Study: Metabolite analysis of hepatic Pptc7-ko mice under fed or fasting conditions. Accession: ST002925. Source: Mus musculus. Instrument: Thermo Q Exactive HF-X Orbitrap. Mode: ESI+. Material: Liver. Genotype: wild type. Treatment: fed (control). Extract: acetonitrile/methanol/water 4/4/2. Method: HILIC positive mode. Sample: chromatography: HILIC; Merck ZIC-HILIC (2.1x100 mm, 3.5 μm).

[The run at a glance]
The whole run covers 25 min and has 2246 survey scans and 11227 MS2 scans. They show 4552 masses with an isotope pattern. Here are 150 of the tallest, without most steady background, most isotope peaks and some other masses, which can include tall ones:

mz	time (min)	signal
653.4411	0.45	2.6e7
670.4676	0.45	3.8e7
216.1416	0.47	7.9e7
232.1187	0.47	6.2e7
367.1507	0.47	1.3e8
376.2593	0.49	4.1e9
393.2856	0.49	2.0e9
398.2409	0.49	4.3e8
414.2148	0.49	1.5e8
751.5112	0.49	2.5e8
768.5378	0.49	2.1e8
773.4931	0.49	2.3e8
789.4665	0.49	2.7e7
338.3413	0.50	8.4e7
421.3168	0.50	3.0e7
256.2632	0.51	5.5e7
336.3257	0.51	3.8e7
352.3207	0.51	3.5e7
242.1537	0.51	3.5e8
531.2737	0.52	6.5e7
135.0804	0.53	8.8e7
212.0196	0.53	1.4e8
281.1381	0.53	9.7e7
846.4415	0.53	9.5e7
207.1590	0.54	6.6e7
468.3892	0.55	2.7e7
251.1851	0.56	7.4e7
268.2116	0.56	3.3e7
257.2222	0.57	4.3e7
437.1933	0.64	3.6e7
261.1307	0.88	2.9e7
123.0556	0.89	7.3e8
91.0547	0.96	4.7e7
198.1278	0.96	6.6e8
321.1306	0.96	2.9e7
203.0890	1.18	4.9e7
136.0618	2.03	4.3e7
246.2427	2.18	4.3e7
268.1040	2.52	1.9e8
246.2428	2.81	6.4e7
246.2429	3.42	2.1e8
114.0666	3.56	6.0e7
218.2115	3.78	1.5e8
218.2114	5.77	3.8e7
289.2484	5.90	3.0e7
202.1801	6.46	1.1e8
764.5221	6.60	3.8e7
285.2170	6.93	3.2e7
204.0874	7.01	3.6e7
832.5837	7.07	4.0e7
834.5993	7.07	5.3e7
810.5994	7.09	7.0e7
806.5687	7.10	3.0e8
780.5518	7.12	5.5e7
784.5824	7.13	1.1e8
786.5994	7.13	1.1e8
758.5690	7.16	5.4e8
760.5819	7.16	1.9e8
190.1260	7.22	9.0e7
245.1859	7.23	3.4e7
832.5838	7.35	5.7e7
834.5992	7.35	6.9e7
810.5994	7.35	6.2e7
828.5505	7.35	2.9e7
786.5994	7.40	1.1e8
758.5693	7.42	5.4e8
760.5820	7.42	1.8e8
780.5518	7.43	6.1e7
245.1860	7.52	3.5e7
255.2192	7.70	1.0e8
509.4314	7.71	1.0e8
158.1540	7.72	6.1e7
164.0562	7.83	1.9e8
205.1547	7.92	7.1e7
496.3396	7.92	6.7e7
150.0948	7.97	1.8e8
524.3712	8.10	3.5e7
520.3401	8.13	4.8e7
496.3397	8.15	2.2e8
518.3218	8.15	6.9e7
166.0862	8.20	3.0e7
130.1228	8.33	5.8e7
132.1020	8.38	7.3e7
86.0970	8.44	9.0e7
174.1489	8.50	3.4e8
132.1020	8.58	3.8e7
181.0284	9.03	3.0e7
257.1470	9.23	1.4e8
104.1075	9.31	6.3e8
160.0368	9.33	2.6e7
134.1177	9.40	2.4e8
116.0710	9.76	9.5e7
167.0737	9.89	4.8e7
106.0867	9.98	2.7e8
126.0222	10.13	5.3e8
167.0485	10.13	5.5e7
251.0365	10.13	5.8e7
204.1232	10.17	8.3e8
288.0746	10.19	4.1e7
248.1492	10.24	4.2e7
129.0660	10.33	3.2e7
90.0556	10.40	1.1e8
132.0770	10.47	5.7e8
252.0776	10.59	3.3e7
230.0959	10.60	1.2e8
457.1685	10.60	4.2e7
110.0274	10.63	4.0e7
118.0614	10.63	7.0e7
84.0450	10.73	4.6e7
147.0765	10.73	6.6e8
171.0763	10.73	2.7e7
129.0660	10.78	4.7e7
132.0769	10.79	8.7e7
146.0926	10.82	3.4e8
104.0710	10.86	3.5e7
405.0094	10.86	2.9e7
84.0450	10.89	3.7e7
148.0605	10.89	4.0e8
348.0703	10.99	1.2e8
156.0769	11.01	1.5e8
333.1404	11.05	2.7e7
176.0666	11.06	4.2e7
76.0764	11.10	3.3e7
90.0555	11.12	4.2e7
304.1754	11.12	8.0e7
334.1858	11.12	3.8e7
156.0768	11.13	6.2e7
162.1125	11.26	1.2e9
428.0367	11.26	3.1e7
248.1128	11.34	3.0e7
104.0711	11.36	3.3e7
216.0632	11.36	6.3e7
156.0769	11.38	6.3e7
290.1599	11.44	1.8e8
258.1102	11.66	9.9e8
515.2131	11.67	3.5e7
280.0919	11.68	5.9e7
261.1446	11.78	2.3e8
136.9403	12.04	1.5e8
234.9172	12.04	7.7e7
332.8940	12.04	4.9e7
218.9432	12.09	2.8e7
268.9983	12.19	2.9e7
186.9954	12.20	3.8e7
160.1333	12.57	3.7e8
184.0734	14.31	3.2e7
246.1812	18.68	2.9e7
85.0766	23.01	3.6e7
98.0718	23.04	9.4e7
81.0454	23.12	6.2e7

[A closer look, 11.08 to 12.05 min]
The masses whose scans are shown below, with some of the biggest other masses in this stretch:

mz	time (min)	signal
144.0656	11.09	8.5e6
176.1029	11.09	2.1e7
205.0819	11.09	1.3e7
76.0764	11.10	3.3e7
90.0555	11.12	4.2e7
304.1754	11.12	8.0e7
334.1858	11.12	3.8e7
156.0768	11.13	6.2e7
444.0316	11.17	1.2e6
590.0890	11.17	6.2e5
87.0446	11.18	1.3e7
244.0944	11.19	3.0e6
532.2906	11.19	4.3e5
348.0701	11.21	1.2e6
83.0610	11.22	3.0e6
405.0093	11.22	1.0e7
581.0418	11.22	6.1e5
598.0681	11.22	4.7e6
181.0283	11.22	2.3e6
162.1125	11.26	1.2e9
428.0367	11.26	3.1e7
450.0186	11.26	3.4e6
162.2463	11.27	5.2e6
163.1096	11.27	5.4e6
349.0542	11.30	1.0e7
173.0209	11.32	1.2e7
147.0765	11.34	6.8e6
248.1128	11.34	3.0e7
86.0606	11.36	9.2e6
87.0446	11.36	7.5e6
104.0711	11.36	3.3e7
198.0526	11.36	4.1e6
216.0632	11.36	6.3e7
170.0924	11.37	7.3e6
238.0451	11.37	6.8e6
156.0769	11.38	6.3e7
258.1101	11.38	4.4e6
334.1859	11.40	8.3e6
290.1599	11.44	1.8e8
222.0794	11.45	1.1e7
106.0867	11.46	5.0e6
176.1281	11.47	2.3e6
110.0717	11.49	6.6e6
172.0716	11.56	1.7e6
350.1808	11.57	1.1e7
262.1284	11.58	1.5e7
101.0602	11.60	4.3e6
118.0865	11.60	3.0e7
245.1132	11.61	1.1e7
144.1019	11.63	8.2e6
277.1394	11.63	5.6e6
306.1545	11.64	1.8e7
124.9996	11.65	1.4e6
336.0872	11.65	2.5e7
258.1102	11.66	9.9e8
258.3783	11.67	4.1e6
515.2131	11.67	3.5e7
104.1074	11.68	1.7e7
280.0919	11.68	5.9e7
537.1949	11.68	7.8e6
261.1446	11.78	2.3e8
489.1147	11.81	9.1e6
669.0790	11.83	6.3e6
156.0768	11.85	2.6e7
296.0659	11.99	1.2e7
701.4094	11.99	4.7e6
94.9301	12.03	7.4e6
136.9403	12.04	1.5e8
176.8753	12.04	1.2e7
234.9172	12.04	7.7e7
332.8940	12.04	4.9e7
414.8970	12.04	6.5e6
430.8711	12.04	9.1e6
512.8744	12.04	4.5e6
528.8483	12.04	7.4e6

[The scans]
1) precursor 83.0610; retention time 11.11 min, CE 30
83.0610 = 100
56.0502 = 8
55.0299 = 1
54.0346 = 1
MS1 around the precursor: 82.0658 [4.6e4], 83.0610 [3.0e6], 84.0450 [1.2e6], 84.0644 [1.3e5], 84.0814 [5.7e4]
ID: Tentative composition C4H7N2+. (p = 0.83). Class: Azoles.
Peak formulas, by exact mass: m/z 83.0610 C4H7N2+ precursor; m/z 56.0502 C3H6N+ (HCN lost); m/z 55.0299 C2H3N2+ (C2H4 lost); m/z 54.0346 C3H4N+ (CH3N lost)
Candidates for C4H6N2 [M+H]+, with the chance of each: 0.32 Fomepizole, Cc1cn[nH]c1; 0.12 4-methylimidazole, Cc1cnc[nH]1; 0.04 1-Methylimidazole, Cn1ccnc1; 0.04 2-Methylimidazole, Cc1ncc[nH]1; 0.48 other

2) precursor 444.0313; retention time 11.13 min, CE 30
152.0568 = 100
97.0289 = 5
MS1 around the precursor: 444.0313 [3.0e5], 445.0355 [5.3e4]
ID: [M+H]+ of C10H15N5O11P2, probably Guanosine diphosphate, Nc1nc(=O)c2ncn(C3OC(COP(=O)(O)OP(=O)(O)O)C(O)C3O)c2[nH]1. (p = 0.74).
Peak formulas, by exact mass: m/z 152.0568 C5H6N5O+ protonated guanine; m/z 97.0289 C5H5O2+
Candidates for C10H15N5O11P2 [M+H]+, with the chance of each: 0.74 Guanosine diphosphate, Nc1nc(=O)c2ncn(C3OC(COP(=O)(O)OP(=O)(O)O)C(O)C3O)c2[nH]1; 0.26 other

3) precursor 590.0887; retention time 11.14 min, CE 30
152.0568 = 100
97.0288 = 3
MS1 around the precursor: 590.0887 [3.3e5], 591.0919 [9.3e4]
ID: Likely GDP-L-fucose, CC1OC(OP(=O)(O)OP(=O)(O)OCC2OC(n3cnc4c(=O)[nH]c(N)nc43)C(O)C2O)C(O)C(O)C1O or a close isomer (C16H25N5O15P2, [M+H]+). (p = 0.72).
Peak formulas, by exact mass: m/z 152.0568 C5H6N5O+

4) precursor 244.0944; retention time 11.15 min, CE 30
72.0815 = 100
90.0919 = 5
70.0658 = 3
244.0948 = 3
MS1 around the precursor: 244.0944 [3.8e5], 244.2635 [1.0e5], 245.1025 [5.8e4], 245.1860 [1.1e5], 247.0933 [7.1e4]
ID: [M+H]+ of C7H18NO6P; best candidate, uncertain: CN(C)CCOP(=O)(O)OCC(O)CO. (p = 0.53).
Peak formulas, by exact mass: m/z 244.0948 C7H19NO6P+ precursor; m/z 90.0919 C4H12NO+; m/z 72.0815 C4H10N+
Candidates for C7H18NO6P [M+H]+, with the chance of each: 0.53 CN(C)CCOP(=O)(O)OCC(O)CO; 0.47 other

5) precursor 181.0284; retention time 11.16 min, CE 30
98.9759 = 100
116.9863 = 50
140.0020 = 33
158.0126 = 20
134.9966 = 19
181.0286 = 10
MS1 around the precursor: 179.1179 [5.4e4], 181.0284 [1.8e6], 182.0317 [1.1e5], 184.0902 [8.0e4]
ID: Likely calcium adduct ion: CaC6H9N2O2+. (p = 0.89)

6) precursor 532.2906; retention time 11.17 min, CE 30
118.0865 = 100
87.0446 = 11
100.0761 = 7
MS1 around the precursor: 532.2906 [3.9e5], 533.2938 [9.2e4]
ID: Formula candidates: C29H42NO8+, score 0.89. By mass alone: 118.0865 C5H12NO2+, 100.0761 C5H10NO+, 87.0446 C4H7O2+.

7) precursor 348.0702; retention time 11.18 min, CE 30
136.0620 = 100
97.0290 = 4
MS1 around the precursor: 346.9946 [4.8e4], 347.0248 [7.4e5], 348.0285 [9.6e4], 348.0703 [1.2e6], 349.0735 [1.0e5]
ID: Tentatively adenosine 5'-monophosphate, Nc1ncnc2c1ncn2C1OC(COP(=O)(O)O)C(O)C1O or a related isomer (C10H14N5O7P, [M+H]+). (p = 0.57).
Peak formulas, by exact mass: m/z 136.0620 C5H6N5+; m/z 97.0290 C5H5O2+
Candidates for C10H14N5O7P [M+H]+, with the chance of each: 0.44 adenosine 5'-monophosphate, Nc1ncnc2c1ncn2C1OC(COP(=O)(O)O)C(O)C1O; 0.06 2'-Adenylic acid, Nc1ncnc2c1ncn2C1OC(CO)C(O)C1OP(=O)(O)O; 0.04 3'-AMP, Nc1ncnc2c1ncn2C1OC(CO)C(OP(=O)(O)O)C1O; 0.03 Alpha-adenosine monophosphate, Nc1ncnc2ncn(C3OC(COP(=O)(O)O)C(O)C3O)c12; 0.43 other

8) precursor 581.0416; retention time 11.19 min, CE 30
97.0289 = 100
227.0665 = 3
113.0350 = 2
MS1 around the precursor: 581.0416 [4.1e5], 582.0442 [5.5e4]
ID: Likely Uridine 5'-diphosphoglucuronic acid, O=C(O)C1OC(OP(=O)(O)OP(=O)(O)OCC2OC(n3ccc(=O)[nH]c3=O)C(O)C2O)C(O)C(O)C1O or a close isomer (C15H22N2O18P2, [M+H]+). (p = 0.77). Class: Pyrimidine nucleotides.
Peak formulas, by exact mass: m/z 97.0289 C5H5O2+

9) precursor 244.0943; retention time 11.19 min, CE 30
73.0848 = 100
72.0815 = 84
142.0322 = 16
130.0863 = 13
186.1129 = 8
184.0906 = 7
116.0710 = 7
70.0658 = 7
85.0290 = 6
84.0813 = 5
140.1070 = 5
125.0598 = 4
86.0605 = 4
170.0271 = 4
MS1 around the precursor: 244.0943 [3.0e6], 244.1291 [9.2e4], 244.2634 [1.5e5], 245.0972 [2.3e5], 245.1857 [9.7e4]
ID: Tentative composition C7H19NO6P+. This scan alone may not settle the call. Some main peaks are unassigned, so the spectrum may be mixed.

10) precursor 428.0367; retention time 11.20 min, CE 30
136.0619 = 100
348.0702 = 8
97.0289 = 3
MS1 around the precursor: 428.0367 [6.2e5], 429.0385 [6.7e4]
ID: [M+H]+ of C10H15N5O10P2; best candidate, uncertain: Adenosine 5'-diphosphate, Nc1ncnc2c1ncn2C1OC(COP(=O)(O)OP(=O)(O)O)C(O)C1O. (p = 0.69). Class: Purine nucleotides.
Peak formulas, by exact mass: m/z 348.0702 C10H15N5O7P+ (HPO3 lost); m/z 136.0619 C5H6N5+
Candidates for C10H15N5O10P2 [M+H]+, with the chance of each: 0.69 Adenosine 5'-diphosphate, Nc1ncnc2c1ncn2C1OC(COP(=O)(O)OP(=O)(O)O)C(O)C1O; 0.05 Adenosine 3',5'-diphosphate, Nc1ncnc2c1ncn2C1OC(COP(=O)(O)O)C(OP(=O)(O)O)C1O; 0.26 other

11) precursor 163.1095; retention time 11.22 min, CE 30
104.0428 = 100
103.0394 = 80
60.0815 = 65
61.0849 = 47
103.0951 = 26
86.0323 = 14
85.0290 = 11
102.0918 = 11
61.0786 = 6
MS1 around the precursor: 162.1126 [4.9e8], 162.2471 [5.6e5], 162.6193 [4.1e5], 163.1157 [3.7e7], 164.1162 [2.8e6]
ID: By mass alone: 103.0394 C4H7O3+, 102.0918 C5H12NO+. The spectrum may be mixed.

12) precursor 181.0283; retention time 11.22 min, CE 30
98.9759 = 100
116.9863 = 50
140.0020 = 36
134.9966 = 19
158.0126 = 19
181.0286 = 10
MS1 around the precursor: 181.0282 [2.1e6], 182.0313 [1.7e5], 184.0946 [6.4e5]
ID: Likely calcium adduct ion: CaC6H9N2O2+. (p = 0.89)

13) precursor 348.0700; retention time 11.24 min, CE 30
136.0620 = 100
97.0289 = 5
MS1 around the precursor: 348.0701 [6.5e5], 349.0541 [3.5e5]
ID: Tentatively adenosine 5'-monophosphate, Nc1ncnc2c1ncn2C1OC(COP(=O)(O)O)C(O)C1O or a related isomer (C10H14N5O7P, [M+H]+). (p = 0.62).
Peak formulas, by exact mass: m/z 136.0620 C5H6N5+; m/z 97.0289 C5H5O2+
Candidates for C10H14N5O7P [M+H]+, with the chance of each: 0.44 adenosine 5'-monophosphate, Nc1ncnc2c1ncn2C1OC(COP(=O)(O)O)C(O)C1O; 0.08 2'-Adenylic acid, Nc1ncnc2c1ncn2C1OC(CO)C(O)C1OP(=O)(O)O; 0.05 3'-AMP, Nc1ncnc2c1ncn2C1OC(CO)C(OP(=O)(O)O)C1O; 0.03 Alpha-adenosine monophosphate, Nc1ncnc2ncn(C3OC(COP(=O)(O)O)C(O)C3O)c12; 0.40 other

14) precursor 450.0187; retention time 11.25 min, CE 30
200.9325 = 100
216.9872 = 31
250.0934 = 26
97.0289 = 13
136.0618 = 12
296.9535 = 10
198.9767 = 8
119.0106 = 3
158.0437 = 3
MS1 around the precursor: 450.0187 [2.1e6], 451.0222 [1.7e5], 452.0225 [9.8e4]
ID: Appears at about the same time as scan 10, and together they fit one molecule, C10H15N5O10P2, as [M+H]+ there and [M+Na]+ here. C10H15N5O10P2, seen as [M+Na]+. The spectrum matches Adenosine 5'-diphosphate, OP(=O)(O)OP(=O)(O)OCC1OC(n2cnc3c(N)ncnc32)C(O)C1O (MSI level 2).
Peak formulas, by exact mass: m/z 216.9872 C5H7NaO6P+; m/z 198.9767 C5H5NaO5P+; m/z 136.0618 C5H6N5+ protonated adenine; m/z 119.0106 C5H4NaO2+; m/z 97.0289 C5H5O2+

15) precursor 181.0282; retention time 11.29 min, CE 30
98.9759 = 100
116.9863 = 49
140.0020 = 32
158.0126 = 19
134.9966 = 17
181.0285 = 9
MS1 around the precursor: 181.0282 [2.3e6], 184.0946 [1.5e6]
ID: Likely calcium adduct ion: CaC6H9N2O2+. (p = 0.89)

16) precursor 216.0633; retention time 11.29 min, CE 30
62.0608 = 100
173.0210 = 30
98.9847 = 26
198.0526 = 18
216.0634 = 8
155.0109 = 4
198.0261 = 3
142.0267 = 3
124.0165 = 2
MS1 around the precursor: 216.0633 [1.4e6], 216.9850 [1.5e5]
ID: [M+H]+ of C5H14NO6P, probably glycerol-3-phosphoethanolamine, NCCOP(=O)(O)OCC(O)CO. (p = 0.87).
Peak formulas, by exact mass: m/z 216.0634 C5H15NO6P+ precursor; m/z 198.0526 C5H13NO5P+ (H2O lost); m/z 173.0210 C3H10O6P+ (C2H5N lost); m/z 155.0109 C3H8O5P+ (C2H7NO lost); m/z 98.9847 H4O4P+; m/z 62.0608 C2H8NO+
Candidates for C5H14NO6P [M+H]+, with the chance of each: 0.87 glycerol-3-phosphoethanolamine, NCCOP(=O)(O)OCC(O)CO; 0.13 other

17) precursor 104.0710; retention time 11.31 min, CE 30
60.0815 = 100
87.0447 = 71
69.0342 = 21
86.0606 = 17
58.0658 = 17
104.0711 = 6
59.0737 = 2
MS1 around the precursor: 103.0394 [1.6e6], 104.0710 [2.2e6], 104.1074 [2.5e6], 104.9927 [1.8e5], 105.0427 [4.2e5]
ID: [M+H]+ of C4H9NO2; best candidate, uncertain: gamma-Aminobutyric acid, NCCCC(=O)O. (p = 0.58) The spectrum may be mixed.
Peak formulas, by exact mass: m/z 104.0711 C4H10NO2+ precursor; m/z 87.0447 C4H7O2+ (NH3 lost); m/z 86.0606 C4H8NO+ (H2O lost); m/z 69.0342 C4H5O+ (H2O + NH3 lost); m/z 60.0815 C3H10N+ (CO2 lost); m/z 58.0658 C3H8N+ (CH2O2 lost)
Candidates for C4H9NO2 [M+H]+, with the chance of each: 0.58 gamma-Aminobutyric acid, NCCCC(=O)O; 0.04 3-Aminobutanoic acid, CC(N)CC(=O)O; 0.38 other

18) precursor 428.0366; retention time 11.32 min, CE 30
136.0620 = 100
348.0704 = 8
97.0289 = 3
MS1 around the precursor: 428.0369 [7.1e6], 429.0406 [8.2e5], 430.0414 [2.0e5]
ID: Appears at about the same time as scan 14, and together they fit one molecule, C10H15N5O10P2, as [M+Na]+ there and [M+H]+ here. [M+H]+ of C10H15N5O10P2; best candidate, uncertain: Adenosine 5'-diphosphate, Nc1ncnc2c1ncn2C1OC(COP(=O)(O)OP(=O)(O)O)C(O)C1O. (p = 0.69).
Peak formulas, by exact mass: m/z 348.0704 C10H15N5O7P+ (HPO3 lost); m/z 136.0620 C5H6N5+
Candidates for C10H15N5O10P2 [M+H]+, with the chance of each: 0.69 Adenosine 5'-diphosphate, Nc1ncnc2c1ncn2C1OC(COP(=O)(O)OP(=O)(O)O)C(O)C1O; 0.05 Adenosine 3',5'-diphosphate, Nc1ncnc2c1ncn2C1OC(COP(=O)(O)O)C(OP(=O)(O)O)C1O; 0.26 other

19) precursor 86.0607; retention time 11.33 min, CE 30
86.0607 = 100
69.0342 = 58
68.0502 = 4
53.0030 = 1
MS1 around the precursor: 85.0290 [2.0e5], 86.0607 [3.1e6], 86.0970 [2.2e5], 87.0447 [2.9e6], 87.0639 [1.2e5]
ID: Comes out with scan 17, and the two masses fit one molecule, C4H9NO2, as [M+H]+ there and [M+H-H2O]+ here. That would make the ion C4H8NO+.
Peak formulas, by exact mass: m/z 86.0607 C4H8NO+ precursor; m/z 69.0342 C4H5O+ (NH3 lost); m/z 68.0502 C4H6N+ (H2O lost)

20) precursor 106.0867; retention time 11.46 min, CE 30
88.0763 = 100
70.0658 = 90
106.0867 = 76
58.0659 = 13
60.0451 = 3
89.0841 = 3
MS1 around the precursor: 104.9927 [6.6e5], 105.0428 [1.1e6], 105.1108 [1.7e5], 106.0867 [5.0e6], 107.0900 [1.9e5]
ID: Likely Diethanolamine, OCCNCCO or a close isomer (C4H11NO2, [M+H]+). (p = 0.87).
Peak formulas, by exact mass: m/z 106.0867 C4H12NO2+ precursor; m/z 88.0763 C4H10NO+ (H2O lost); m/z 70.0658 C4H8N+ (2 H2O lost); m/z 58.0659 C3H8N+ (CH4O2 lost)
Candidates for C4H11NO2 [M+H]+, with the chance of each: 0.46 Diethanolamine, OCCNCCO; 0.54 other

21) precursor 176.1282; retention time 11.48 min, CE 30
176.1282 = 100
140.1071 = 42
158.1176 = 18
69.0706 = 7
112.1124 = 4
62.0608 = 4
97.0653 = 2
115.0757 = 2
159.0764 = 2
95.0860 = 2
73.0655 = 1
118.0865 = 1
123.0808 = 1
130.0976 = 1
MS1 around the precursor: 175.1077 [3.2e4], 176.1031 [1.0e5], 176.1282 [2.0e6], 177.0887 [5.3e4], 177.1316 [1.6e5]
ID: [M+H]+ of C8H17NO3, probably 6-(2-hydroxyethylamino)hexanoic acid, O=C(O)CCCCCNCCO. (p = 0.76).
Peak formulas, by exact mass: m/z 176.1282 C8H18NO3+ precursor; m/z 158.1176 C8H16NO2+ (H2O lost); m/z 140.1071 C8H14NO+ (2 H2O lost); m/z 115.0757 C6H11O2+ (piece *CCCCCC(=O)O); m/z 112.1124 C7H14N+ (CH2O2 + H2O lost); m/z 97.0653 C6H9O+; m/z 69.0706 C5H9+; m/z 62.0608 C2H8NO+
Candidates for C8H17NO3 [M+H]+, with the chance of each: 0.76 6-(2-hydroxyethylamino)hexanoic acid, O=C(O)CCCCCNCCO; 0.24 other

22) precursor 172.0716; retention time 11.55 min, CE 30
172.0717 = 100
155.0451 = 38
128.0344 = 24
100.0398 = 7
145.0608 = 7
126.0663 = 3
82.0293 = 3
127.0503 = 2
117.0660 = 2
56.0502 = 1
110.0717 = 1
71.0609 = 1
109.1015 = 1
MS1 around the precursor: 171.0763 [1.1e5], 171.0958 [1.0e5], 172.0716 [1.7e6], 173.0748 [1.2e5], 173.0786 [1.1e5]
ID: Composition C6H10N3O3+; not identified further. (p = 0.99).
Peak formulas, by exact mass: m/z 172.0717 C6H10N3O3+ precursor; m/z 155.0451 C6H7N2O3+ (NH3 lost); m/z 145.0608 C5H9N2O3+ (HCN lost); m/z 128.0344 C5H6NO3+ (CH4N2 lost); m/z 127.0503 C5H7N2O2+ (CH3NO lost); m/z 126.0663 C5H8N3O+ (CH2O2 lost); m/z 117.0660 C4H9N2O2+ (C2HNO lost); m/z 100.0398 C4H6NO2+ (C2H4N2O lost); m/z 82.0293 C4H4NO+ (C2H6N2O2 lost)

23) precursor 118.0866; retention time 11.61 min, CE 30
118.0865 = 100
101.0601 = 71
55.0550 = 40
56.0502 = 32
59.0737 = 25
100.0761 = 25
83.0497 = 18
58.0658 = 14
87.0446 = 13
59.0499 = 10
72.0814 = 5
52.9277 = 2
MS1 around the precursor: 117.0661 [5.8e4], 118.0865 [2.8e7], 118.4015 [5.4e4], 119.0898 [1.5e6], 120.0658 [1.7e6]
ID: Composition C5H12NO2+; not identified further. Possibly formed in the source. (p = 1.00).
Peak formulas, by exact mass: m/z 118.0865 C5H12NO2+ precursor; m/z 101.0601 C5H9O2+ (NH3 lost); m/z 100.0761 C5H10NO+ (H2O lost); m/z 87.0446 C4H7O2+ (CH5N lost); m/z 83.0497 C5H7O+ (H2O + NH3 lost); m/z 72.0814 C4H10N+ (CH2O2 lost); m/z 59.0499 C3H7O+ (C2H5NO lost); m/z 58.0658 C3H8N+ (C2H4O2 lost); m/z 56.0502 C3H6N+ (C2H6O2 lost); m/z 55.0550 C4H7+ (CH5NO2 lost)

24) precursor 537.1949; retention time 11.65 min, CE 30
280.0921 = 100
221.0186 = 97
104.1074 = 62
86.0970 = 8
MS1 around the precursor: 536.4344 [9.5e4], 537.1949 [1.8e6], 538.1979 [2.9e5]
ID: Composition C16H40N2NaO12P2+; not identified further. (p = 0.97).
Peak formulas, by exact mass: m/z 280.0921 C8H20NNaO6P+; m/z 104.1074 C5H14NO+; m/z 86.0970 C5H12N+

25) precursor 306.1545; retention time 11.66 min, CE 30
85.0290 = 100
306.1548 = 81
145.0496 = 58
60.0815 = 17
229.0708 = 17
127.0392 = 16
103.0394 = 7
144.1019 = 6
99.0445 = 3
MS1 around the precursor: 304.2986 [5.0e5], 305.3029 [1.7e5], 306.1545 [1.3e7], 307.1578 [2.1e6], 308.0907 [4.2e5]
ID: Likely the lipid CAR 6:1;O3 (C13H23NO7, [M+H]+). (p = 0.85).
Peak formulas, by exact mass: m/z 306.1548 C13H24NO7+ precursor; m/z 229.0708 C10H13O6+; m/z 145.0496 C6H9O4+; m/z 144.1019 C7H14NO2+; m/z 127.0392 C6H7O3+; m/z 103.0394 C4H7O3+; m/z 85.0290 C4H5O2+; m/z 60.0815 C3H10N+

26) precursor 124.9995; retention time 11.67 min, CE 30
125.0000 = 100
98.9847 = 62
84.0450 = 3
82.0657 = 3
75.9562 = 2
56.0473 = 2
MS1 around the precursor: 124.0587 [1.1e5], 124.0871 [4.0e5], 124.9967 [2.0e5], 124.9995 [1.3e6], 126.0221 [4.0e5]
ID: C2H6O4P+; most likely C2H5O4P as [M+H]+. No structure assigned. This scan alone may not settle the call. (p = 0.72).
Peak formulas, by exact mass: m/z 125.0000 C2H6O4P+ precursor; m/z 98.9847 H4O4P+ (C2H2 lost)

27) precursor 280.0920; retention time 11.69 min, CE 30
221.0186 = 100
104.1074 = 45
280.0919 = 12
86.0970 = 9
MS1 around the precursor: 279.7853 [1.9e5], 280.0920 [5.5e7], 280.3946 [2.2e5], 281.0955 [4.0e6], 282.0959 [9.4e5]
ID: C8H20NO6P, seen as [M+Na]+; assigned to Glycero-3-phosphocholine, C[N+](C)(C)CCOP(=O)([O-])OCC(O)CO. (p = 0.98).
Peak formulas, by exact mass: m/z 280.0919 C8H20NNaO6P+ precursor; m/z 221.0186 C5H11NaO6P+ (piece *CCOP(=O)([O-])OCC(O)CO); m/z 104.1074 C5H14NO+ choline; m/z 86.0970 C5H12N+
Candidates for C8H20NO6P [M+Na]+, with the chance of each: 0.98 Glycero-3-phosphocholine, C[N+](C)(C)CCOP(=O)([O-])OCC(O)CO; 0.02 other

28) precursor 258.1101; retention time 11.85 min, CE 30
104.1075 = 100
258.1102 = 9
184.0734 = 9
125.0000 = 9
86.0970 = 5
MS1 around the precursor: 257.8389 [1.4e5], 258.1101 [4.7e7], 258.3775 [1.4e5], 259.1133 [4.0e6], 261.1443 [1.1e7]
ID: Appears at about the same time as scan 27, and the two masses fit one molecule, C8H20NO6P, as [M+Na]+ there and [M+H]+ here. Without that clue: [M]+ of Glycero-3-phosphocholine (C8H21NO6P); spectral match. C[N+](C)(C)CCOP(=O)(O)OCC(O)CO.
Peak formulas, by exact mass: m/z 258.1102 C8H21NO6P+ precursor; m/z 184.0734 C5H15NO4P+ (C3H6O2 lost); m/z 125.0000 C2H6O4P+; m/z 104.1075 C5H14NO+; m/z 86.0970 C5H12N+

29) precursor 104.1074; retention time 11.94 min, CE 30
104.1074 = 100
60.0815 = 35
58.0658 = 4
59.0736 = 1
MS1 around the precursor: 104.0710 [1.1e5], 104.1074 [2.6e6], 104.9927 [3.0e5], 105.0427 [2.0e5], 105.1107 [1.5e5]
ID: This mass peaks at the same time as that of scan 27, which has this ion among its fragments, so it may be a piece formed before the scan. Without that clue: C5H14NO, seen as [M]+; assigned to Choline, C[N+](C)(C)CCO. (p = 0.93).
Peak formulas, by exact mass: m/z 104.1074 C5H14NO+ precursor; m/z 60.0815 C3H10N+ protonated trimethylamine; m/z 58.0658 C3H8N+ dimethyliminium
Candidates for C5H14NO [M]+, with the chance of each: 0.93 Choline, C[N+](C)(C)CCO; 0.07 other

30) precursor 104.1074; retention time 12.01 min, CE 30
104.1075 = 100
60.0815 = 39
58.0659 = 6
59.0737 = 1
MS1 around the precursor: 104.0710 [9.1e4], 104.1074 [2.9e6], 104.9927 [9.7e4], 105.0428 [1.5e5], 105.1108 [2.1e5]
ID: This mass peaks at the same time as that of scan 27, whose fragments include this mass, so it may be a piece formed before the scan. From this scan alone: C5H14NO, seen as [M]+; assigned to Choline, C[N+](C)(C)CCO. (p = 0.93). Class: Organonitrogen compounds.
Peak formulas, by exact mass: m/z 104.1075 C5H14NO+ precursor; m/z 60.0815 C3H10N+ protonated trimethylamine; m/z 58.0659 C3H8N+ dimethyliminium
Candidates for C5H14NO [M]+, with the chance of each: 0.93 Choline, C[N+](C)(C)CCO; 0.07 other

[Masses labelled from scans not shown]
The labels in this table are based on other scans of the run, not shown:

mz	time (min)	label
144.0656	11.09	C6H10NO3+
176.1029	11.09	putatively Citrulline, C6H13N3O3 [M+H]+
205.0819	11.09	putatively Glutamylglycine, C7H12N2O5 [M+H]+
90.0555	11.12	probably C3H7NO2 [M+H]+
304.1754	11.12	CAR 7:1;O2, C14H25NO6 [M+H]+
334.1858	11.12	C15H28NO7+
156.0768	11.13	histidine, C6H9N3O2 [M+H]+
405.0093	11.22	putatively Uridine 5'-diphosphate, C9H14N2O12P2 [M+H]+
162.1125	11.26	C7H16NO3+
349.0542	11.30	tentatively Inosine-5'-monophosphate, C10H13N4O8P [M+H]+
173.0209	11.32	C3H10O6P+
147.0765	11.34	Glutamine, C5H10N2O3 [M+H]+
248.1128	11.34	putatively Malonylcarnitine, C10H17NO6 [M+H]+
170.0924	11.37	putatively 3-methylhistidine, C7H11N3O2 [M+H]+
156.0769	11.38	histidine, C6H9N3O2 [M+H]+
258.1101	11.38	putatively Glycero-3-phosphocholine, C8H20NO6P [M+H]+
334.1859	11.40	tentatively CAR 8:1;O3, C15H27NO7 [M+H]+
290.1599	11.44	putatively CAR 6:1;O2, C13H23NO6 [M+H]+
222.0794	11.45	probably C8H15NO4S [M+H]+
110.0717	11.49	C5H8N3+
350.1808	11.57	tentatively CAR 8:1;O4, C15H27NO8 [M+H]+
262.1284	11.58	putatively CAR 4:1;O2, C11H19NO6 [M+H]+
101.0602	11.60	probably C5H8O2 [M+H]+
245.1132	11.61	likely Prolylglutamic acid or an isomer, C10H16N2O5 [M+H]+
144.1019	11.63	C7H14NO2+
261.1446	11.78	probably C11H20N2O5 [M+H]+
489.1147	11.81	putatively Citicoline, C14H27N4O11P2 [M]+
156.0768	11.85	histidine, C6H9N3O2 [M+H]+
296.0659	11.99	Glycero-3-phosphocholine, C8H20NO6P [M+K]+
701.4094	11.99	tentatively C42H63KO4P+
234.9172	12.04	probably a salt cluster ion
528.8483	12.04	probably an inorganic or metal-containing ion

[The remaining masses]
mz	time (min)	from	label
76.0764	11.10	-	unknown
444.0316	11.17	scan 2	likely Guanosine diphosphate, C10H15N5O11P2 [M+H]+
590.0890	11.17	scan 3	likely GDP-L-fucose or an isomer, C16H25N5O15P2 [M+H]+
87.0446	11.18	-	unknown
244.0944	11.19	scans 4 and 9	tentatively CN(C)CCOP(=O)(O)OCC(O)CO, C7H18NO6P [M+H]+
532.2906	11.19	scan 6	unknown
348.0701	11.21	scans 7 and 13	tentatively adenosine 5'-monophosphate or an isomer, C10H14N5O7P [M+H]+
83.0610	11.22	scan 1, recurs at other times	tentatively C4H7N2+ (perhaps background, or a peak's tail)
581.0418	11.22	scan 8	likely Uridine 5'-diphosphoglucuronic acid or an isomer, C15H22N2O18P2 [M+H]+
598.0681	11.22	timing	probably [M+NH4]+ of the molecule that gives 581.0418 (likely Uridine 5'-diphosphoglucuronic acid or an isomer)
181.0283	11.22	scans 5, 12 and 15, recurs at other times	probably a calcium adduct ion (perhaps background, or a peak's tail)
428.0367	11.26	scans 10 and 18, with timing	probably [M+H]+ of the molecule that gives 450.0186 (putatively Adenosine 5'-diphosphate)
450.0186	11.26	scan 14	putatively Adenosine 5'-diphosphate, C10H15N5O10P2 [M+Na]+
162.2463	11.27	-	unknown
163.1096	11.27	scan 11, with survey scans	probably an isotope peak of 162.1125
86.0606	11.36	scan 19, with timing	probably [M+H-H2O]+ of the molecule that gives 104.0711 (tentatively gamma-Aminobutyric acid)
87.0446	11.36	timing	probably [M+H-NH3]+ of the molecule that gives 104.0711 (tentatively gamma-Aminobutyric acid)
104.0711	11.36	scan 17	tentatively gamma-Aminobutyric acid, C4H9NO2 [M+H]+ (the spectrum may be mixed)
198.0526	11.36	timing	probably [M+H-H2O]+ of the molecule that gives 216.0632 (likely glycerol-3-phosphoethanolamine)
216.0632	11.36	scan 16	likely glycerol-3-phosphoethanolamine, C5H14NO6P [M+H]+
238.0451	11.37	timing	probably [M+Na]+ of the molecule that gives 216.0632 (likely glycerol-3-phosphoethanolamine)
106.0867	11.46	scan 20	likely Diethanolamine or an isomer, C4H11NO2 [M+H]+, usually a lab contaminant
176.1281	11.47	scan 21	likely 6-(2-hydroxyethylamino)hexanoic acid, C8H17NO3 [M+H]+
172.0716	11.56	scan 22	C6H10N3O3+
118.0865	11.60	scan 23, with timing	probably [M+NH4]+ of the molecule that gives 101.0602 (C5H8O2)
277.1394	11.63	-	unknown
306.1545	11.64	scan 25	likely CAR 6:1;O3, C13H23NO7 [M+H]+
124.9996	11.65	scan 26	probably C2H5O4P [M+H]+
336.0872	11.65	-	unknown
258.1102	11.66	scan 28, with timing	putatively Glycero-3-phosphocholine, C8H21NO6P [M]+, though it may just be [M+H]+ of the molecule that gives 280.0919 (Glycero-3-phosphocholine)
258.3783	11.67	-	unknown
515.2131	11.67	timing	probably [2M+H]+ of the molecule that gives 280.0919 (Glycero-3-phosphocholine)
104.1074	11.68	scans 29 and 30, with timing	Choline, C5H14NO [M]+, though it may just be an in-source fragment of the molecule that gives 258.1102 (putatively Glycero-3-phosphocholine)
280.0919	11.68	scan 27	Glycero-3-phosphocholine, C8H20NO6P [M+Na]+
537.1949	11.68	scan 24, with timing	probably [2M+Na]+ of the molecule that gives 280.0919 (Glycero-3-phosphocholine)
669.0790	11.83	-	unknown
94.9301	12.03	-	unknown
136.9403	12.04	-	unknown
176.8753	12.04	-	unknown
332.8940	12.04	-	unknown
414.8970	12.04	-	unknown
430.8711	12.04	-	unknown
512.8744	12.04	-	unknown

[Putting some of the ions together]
- At 11.22 min, 2 masses probably come from one molecule, likely Uridine 5'-diphosphoglucuronic acid or an isomer (C15H22N2O18P2): 581.0418 [M+H]+ and 598.0681 [M+NH4]+.
- At 11.26 min, 2 masses probably come from one molecule, putatively Adenosine 5'-diphosphate (C10H15N5O10P2): 450.0186 [M+Na]+ and 428.0367 [M+H]+.
- At 11.36 min, 3 masses probably come from one molecule, likely glycerol-3-phosphoethanolamine (C5H14NO6P): 216.0632 [M+H]+, 238.0451 [M+Na]+ and 198.0526 [M+H-H2O]+.
- At 11.36 min, 3 masses probably come from one molecule, tentatively gamma-Aminobutyric acid (C4H9NO2): 104.0711 [M+H]+, 86.0606 [M+H-H2O]+ and 87.0446 [M+H-NH3]+.
- At 11.60 min, 2 masses probably come from one molecule, C5H8O2: 101.0602 [M+H]+ and 118.0865 [M+NH4]+.
- At 11.68 min, 3 masses probably come from one molecule, Glycero-3-phosphocholine (C8H20NO6P): 280.0919 [M+Na]+, 515.2131 [2M+H]+ and 537.1949 [2M+Na]+.